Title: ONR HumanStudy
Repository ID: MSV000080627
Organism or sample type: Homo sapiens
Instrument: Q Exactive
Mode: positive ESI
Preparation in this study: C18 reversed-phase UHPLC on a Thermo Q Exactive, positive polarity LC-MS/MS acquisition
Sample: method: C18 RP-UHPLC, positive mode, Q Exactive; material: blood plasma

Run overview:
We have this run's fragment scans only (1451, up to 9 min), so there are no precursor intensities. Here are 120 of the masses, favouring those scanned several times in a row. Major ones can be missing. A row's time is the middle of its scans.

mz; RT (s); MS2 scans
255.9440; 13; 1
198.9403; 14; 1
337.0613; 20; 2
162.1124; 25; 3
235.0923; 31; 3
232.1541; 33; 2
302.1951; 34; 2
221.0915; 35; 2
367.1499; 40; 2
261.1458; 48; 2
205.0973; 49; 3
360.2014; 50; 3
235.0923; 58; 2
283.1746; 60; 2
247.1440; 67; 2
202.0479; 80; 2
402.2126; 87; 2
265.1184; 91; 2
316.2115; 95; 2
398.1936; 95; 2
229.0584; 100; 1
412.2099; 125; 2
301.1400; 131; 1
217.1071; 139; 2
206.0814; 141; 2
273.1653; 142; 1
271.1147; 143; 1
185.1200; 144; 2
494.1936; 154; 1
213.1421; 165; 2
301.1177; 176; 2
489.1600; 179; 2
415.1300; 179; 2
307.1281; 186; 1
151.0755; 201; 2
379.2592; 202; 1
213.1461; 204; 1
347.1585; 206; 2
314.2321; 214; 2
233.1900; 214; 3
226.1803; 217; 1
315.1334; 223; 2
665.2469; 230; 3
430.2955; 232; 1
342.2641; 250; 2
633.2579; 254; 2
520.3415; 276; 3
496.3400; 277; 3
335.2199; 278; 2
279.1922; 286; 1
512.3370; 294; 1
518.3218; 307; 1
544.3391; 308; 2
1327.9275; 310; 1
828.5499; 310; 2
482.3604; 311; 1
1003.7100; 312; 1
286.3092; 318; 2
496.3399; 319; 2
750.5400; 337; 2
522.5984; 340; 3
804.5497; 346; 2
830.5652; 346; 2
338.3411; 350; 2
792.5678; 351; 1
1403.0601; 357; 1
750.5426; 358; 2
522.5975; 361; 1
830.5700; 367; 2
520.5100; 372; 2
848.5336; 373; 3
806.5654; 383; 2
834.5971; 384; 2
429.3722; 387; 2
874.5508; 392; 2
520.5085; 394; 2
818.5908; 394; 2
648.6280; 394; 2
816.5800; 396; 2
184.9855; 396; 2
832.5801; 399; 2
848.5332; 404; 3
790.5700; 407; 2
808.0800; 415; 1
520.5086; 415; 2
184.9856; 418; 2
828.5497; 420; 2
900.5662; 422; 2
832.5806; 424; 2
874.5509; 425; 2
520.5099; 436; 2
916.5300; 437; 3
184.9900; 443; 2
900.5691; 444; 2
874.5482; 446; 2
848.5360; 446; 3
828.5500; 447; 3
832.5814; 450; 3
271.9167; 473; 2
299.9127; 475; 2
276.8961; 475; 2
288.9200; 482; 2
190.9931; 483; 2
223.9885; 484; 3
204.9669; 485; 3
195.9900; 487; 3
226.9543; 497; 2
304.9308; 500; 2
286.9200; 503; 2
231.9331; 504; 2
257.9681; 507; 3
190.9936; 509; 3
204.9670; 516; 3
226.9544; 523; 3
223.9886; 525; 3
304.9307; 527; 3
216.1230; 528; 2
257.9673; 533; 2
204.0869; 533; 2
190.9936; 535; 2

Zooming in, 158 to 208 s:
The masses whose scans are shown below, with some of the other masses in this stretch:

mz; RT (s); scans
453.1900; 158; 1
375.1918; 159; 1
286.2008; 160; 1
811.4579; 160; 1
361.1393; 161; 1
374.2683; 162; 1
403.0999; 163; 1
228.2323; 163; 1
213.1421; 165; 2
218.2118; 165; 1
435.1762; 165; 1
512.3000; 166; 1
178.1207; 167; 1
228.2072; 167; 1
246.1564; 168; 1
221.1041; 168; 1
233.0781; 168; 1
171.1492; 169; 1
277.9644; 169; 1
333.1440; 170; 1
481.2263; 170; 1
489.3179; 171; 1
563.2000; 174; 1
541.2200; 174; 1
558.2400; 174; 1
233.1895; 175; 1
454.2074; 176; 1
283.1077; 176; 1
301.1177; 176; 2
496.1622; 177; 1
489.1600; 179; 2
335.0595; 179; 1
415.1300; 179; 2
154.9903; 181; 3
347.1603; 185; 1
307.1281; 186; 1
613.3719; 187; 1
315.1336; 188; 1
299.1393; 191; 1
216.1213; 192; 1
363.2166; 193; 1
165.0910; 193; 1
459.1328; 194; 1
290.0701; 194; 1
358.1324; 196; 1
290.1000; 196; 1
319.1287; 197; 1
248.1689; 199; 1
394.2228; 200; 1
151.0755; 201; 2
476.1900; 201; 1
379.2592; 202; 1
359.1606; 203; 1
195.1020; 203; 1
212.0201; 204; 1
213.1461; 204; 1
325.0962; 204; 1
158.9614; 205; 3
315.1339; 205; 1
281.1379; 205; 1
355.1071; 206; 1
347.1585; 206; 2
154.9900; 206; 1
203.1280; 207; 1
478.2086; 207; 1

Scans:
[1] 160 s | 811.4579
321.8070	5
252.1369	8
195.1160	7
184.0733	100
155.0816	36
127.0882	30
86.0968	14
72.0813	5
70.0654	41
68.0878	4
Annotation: Fragments with one fitting formula: 155.0816 C7H11N2O2+, 86.0968 C5H12N+, 70.0654 C4H8N+.

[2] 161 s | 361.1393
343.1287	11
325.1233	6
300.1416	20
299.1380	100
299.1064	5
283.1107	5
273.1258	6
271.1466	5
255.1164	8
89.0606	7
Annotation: Ion C18H21N2O6+, likely [M+H]+ of C18H20N2O6; structure open. A better scan would help confirm this. Estimated probability 0.70.
Peak assignments:
89.0606 C4H9O2+
299.1380 C17H19N2O3+ (loss of CH2O3)
343.1287 C18H19N2O5+ (loss of H2O)

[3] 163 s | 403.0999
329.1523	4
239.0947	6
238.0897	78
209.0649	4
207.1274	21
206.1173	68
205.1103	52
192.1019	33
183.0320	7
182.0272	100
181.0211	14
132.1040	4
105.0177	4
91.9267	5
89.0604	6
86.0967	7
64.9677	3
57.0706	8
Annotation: Fragments with one fitting formula: 89.0604 C4H9O2+, 86.0967 C5H12N+, 57.0706 C4H9+.

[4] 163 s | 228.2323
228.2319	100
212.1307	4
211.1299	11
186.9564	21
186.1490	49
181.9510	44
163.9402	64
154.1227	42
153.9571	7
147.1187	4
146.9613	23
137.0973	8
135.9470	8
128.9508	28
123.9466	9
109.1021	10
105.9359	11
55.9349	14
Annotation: Tentative composition C14H30NO+. A better scan would help confirm this. Some main peaks are unassigned, so the spectrum may be mixed.

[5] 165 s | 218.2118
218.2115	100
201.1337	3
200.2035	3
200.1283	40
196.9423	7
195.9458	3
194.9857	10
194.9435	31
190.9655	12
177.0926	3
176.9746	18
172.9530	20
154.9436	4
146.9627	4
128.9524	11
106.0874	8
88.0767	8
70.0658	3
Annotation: Ion formula C12H28NO2+; adduct and structure open. A better scan would help confirm this. Some main peaks are unassigned, so the spectrum may be mixed.

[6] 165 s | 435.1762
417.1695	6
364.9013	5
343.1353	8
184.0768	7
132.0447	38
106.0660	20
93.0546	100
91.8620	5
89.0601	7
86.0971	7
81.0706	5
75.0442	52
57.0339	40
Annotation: Tentative composition C21H27N2O8+. Estimated probability 0.63.
Peak assignments:
57.0339 C3H5O+
75.0442 C3H7O2+
81.0706 C6H9+
86.0971 C5H12N+
89.0601 C4H9O2+
93.0546 C3H9O3+
106.0660 C7H8N+
132.0447 C8H6NO+
Chance of each structure for C21H26N2O8 [M+H]+:
O=C(Nc1ccc(Cc2ccc(NC(=O)OCC(O)CO)cc2)cc1)OCC(O)CO (in silico), p=18%
not listed, p=82%

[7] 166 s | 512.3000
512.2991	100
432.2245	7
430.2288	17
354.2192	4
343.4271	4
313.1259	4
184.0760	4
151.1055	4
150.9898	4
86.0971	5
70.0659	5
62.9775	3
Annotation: Fragments with one fitting formula: 86.0971 C5H12N+, 70.0659 C4H8N+.

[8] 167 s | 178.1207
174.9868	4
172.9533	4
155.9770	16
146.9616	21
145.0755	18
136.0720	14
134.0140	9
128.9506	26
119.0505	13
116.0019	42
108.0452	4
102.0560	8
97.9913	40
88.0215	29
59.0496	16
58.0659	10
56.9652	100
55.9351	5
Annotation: Tentative composition C9H17NNaO+. This ion alone may not settle the call. Some main peaks are unassigned, so the spectrum may be mixed.

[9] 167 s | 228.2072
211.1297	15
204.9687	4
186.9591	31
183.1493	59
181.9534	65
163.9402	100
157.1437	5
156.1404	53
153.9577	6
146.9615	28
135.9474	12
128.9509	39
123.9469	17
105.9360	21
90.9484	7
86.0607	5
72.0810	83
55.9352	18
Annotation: Tentative composition C12H26N3O+. A better scan would help confirm this. Some main peaks are unassigned, so the spectrum may be mixed.

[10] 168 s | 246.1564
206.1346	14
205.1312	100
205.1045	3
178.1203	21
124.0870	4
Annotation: Tentative composition C12H21N3NaO+. This ion alone may not settle the call. Estimated probability 0.62.
Peak assignments:
178.1203 C9H17NNaO+ (loss of C3H4N2)
205.1312 C10H18N2NaO+ (loss of C2H3N)

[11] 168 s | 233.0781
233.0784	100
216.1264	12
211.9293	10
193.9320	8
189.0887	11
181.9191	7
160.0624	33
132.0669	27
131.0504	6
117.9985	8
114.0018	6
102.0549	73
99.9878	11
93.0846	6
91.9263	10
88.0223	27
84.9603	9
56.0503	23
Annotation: Ion formula C11H14NaO4+; adduct and structure open. This ion alone may not settle the call. Some main peaks are unassigned, so the spectrum may be mixed.

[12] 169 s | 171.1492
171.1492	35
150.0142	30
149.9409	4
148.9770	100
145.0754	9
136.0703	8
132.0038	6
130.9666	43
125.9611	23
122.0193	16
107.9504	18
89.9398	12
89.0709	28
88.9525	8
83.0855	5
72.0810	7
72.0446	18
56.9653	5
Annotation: Tentative composition C9H19N2O+. Some main peaks are unassigned, so the spectrum may be mixed.

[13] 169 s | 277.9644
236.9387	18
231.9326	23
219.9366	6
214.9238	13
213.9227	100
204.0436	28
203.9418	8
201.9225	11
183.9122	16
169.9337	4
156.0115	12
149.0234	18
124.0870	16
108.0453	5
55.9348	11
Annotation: Reads as inorganic or metal-containing ion. Estimated probability 0.80.

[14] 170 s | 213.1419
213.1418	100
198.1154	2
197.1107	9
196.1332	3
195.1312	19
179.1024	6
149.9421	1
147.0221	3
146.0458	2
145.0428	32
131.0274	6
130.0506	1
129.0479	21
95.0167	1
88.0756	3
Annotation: Losses from the precursor: H2O to 195.1312.

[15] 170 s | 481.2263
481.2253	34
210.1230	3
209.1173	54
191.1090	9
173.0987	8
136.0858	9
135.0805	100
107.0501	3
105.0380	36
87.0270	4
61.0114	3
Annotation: Tentative composition C25H37O7S+. Estimated probability 0.57.
Peak assignments:
135.0805 C9H11O+
173.0987 C9H17OS+
191.1090 C9H19O2S+
209.1173 C12H17O3+
481.2253 C25H37O7S+ (precursor)
Chance of each structure for C25H36O7S [M+H]+:
CSCC(O)COCC(O)COc1ccc(C(C)(C)c2ccc(OCC(O)CO)cc2)cc1 (in silico), p=14%
not listed, p=86%

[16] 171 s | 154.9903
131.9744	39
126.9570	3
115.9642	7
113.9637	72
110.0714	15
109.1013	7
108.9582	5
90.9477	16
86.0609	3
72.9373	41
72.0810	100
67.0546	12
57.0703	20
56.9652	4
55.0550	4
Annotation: Likely iron adduct ion: FeC4H7N2O+. Estimated probability 0.94.

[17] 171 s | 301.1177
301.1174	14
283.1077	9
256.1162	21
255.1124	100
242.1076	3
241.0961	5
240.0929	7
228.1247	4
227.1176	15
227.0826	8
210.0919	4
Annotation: Ion C16H17N2O4+, likely [M+H]+ of C16H16N2O4; structure open. Estimated probability 0.89.
Peak assignments:
210.0919 C14H12NO+ (loss of C2H5NO3)
227.0826 C13H11N2O2+ (loss of C3H6O2)
227.1176 C14H15N2O+ (loss of C2H2O3)
241.0961 C14H13N2O2+ (loss of C2H4O2)
255.1124 C15H15N2O2+ (loss of CH2O2)
283.1077 C16H15N2O3+ (loss of H2O)
301.1174 C16H17N2O4+ (precursor)

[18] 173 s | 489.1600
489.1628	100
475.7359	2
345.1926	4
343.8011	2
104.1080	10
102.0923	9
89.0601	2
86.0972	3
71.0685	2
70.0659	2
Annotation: Fragments with one fitting formula: 102.0923 C5H12NO+, 89.0601 C4H9O2+, 86.0972 C5H12N+, 70.0659 C4H8N+.

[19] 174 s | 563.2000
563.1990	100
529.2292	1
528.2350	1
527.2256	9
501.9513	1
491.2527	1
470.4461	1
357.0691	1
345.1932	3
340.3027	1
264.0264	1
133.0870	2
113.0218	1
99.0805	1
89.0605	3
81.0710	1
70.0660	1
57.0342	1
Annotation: Fragments with one fitting formula: 89.0605 C4H9O2+, 70.0660 C4H8N+, 57.0342 C3H5O+.

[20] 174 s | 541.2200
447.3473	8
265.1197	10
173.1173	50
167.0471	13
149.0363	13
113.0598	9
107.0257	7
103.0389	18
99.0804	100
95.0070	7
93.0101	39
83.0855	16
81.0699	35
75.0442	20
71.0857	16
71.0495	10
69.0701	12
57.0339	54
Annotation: Fragments with one fitting formula: 113.0598 C6H9O2+, 103.0389 C4H7O3+, 83.0855 C6H11+, 81.0699 C6H9+, 75.0442 C3H7O2+, 71.0857 C5H11+, 71.0495 C4H7O+, 69.0701 C5H9+, 57.0339 C3H5O+. Candidate ion formulas, none certain: C26H38O10P+ 0.20.

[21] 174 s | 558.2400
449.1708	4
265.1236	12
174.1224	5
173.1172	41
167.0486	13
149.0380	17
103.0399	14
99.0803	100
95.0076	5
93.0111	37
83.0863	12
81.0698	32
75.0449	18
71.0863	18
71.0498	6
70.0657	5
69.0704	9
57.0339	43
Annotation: Fragments with one fitting formula: 83.0863 C6H11+, 81.0698 C6H9+, 75.0449 C3H7O2+, 71.0863 C5H11+, 71.0498 C4H7O+, 69.0704 C5H9+, 57.0339 C3H5O+.

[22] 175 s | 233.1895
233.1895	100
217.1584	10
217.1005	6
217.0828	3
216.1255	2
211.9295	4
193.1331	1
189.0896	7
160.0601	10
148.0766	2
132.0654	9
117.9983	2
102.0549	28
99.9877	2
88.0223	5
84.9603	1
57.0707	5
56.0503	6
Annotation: Fragments with one fitting formula: 57.0707 C4H9+.

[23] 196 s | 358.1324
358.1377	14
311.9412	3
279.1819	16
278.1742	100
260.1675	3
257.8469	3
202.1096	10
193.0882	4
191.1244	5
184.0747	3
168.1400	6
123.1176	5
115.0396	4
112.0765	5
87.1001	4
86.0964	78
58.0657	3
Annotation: Ion C16H24NO6S+, likely [M+H]+ of C16H23NO6S; structure open. Estimated probability 0.96.
Peak assignments:
86.0964 C5H12N+
112.0765 C6H10NO+
123.1176 C9H15+
278.1742 C16H24NO3+ (loss of SO3)
Chance of each structure for C16H23NO6S [M+H]+:
Desmethyltetrahydropiperine sulfate, O=C(CCCCc1ccc(O)c(OS(=O)(=O)O)c1)N1CCCCC1, p=50%
O=C(CCCCc1ccc(OS(=O)(=O)O)c(O)c1)N1CCCCC1 (in silico), p=3%
not listed, p=47%

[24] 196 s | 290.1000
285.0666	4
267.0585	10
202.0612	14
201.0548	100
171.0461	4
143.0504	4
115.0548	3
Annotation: Tentative composition C15H16NO5+. Estimated probability 0.88.
Peak assignments:
201.0548 C12H9O3+ (loss of C3H7NO2)

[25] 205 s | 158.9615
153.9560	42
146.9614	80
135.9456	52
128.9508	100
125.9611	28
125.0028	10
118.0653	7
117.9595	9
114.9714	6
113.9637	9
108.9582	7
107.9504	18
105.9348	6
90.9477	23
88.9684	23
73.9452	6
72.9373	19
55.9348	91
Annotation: Reads as salt cluster ion. Estimated probability 0.80.

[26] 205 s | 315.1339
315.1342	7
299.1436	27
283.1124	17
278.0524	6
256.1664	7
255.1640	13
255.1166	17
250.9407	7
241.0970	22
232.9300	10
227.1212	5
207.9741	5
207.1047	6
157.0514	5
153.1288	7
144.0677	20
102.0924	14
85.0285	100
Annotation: Ion formula C17H19N2O4+; adduct and structure open. A better scan would help confirm this. Estimated probability 0.93.
Peak assignments:
85.0285 C4H5O2+
144.0677 C9H8N2+•
241.0970 C14H13N2O2+ (loss of C3H6O2)
315.1342 C17H19N2O4+ (precursor)
Chance of each structure for C17H18N2O4 [M+H]+:
C=CC1=C(C)C(=O)NC1=Cc1[nH]c(C=O)c(CCC(=O)O)c1C, p=10%
C=CC1=C(C)C(=Cc2[nH]c(C=O)c(CCC(=O)O)c2C)NC1=O, p=9%
not listed, p=81%

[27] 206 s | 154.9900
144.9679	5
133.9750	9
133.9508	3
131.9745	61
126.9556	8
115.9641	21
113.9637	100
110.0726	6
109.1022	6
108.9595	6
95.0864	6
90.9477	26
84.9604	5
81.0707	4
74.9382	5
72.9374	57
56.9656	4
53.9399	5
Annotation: Reads as inorganic or metal-containing ion. Estimated probability 0.80.

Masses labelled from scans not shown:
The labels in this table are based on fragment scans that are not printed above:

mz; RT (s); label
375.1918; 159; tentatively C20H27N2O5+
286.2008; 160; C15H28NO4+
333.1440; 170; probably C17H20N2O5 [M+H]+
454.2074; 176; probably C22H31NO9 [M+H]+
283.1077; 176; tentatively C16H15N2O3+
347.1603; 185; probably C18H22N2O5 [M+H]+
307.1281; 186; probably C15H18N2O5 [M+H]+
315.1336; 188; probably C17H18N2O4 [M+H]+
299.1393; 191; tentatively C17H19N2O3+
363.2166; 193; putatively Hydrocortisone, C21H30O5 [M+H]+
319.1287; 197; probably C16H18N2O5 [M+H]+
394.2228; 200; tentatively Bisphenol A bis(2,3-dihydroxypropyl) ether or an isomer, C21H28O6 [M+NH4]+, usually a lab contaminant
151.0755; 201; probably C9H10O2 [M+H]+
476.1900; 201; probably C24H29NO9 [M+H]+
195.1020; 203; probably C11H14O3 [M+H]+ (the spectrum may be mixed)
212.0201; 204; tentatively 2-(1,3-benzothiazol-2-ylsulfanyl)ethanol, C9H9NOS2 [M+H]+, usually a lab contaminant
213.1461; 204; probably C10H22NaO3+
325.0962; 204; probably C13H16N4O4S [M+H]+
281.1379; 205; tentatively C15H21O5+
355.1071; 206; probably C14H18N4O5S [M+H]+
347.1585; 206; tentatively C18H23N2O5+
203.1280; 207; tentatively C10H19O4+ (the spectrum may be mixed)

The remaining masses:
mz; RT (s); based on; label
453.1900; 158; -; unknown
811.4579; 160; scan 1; unknown
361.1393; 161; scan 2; probably C18H20N2O6 [M+H]+
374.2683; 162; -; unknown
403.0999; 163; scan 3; unknown
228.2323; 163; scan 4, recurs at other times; tentatively C14H30NO+ (the spectrum may be mixed) (perhaps background, or a peak's tail)
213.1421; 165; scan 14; unknown
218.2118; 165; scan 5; probably C12H28NO2+ (the spectrum may be mixed)
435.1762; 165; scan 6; tentatively C21H27N2O8+
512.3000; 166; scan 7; unknown
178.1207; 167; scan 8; tentatively C9H17NNaO+ (the spectrum may be mixed)
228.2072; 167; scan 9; tentatively C12H26N3O+ (the spectrum may be mixed)
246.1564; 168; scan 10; tentatively C12H21N3NaO+
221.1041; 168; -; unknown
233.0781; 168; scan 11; probably C11H14NaO4+ (the spectrum may be mixed)
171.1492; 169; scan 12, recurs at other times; tentatively C9H19N2O+ (the spectrum may be mixed) (perhaps background, or a peak's tail)
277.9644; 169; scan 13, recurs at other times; probably an inorganic or metal-containing ion (perhaps background, or a peak's tail)
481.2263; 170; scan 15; tentatively C25H37O7S+
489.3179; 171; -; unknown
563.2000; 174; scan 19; unknown
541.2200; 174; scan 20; unknown
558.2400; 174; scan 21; unknown
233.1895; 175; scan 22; unknown
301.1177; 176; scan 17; probably C16H16N2O4 [M+H]+
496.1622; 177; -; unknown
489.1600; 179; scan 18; unknown
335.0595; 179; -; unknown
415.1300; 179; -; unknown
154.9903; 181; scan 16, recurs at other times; probably an iron adduct ion (perhaps background, or a peak's tail)
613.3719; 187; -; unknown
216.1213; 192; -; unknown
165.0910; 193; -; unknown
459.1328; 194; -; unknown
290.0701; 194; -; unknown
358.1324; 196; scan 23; probably C16H23NO6S [M+H]+
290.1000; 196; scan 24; tentatively C15H16NO5+
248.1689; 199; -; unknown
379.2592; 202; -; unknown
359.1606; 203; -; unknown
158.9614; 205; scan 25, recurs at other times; probably a salt cluster ion (perhaps background, or a peak's tail)
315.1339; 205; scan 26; probably C17H19N2O4+
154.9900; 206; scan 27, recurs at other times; probably an inorganic or metal-containing ion (perhaps background, or a peak's tail)
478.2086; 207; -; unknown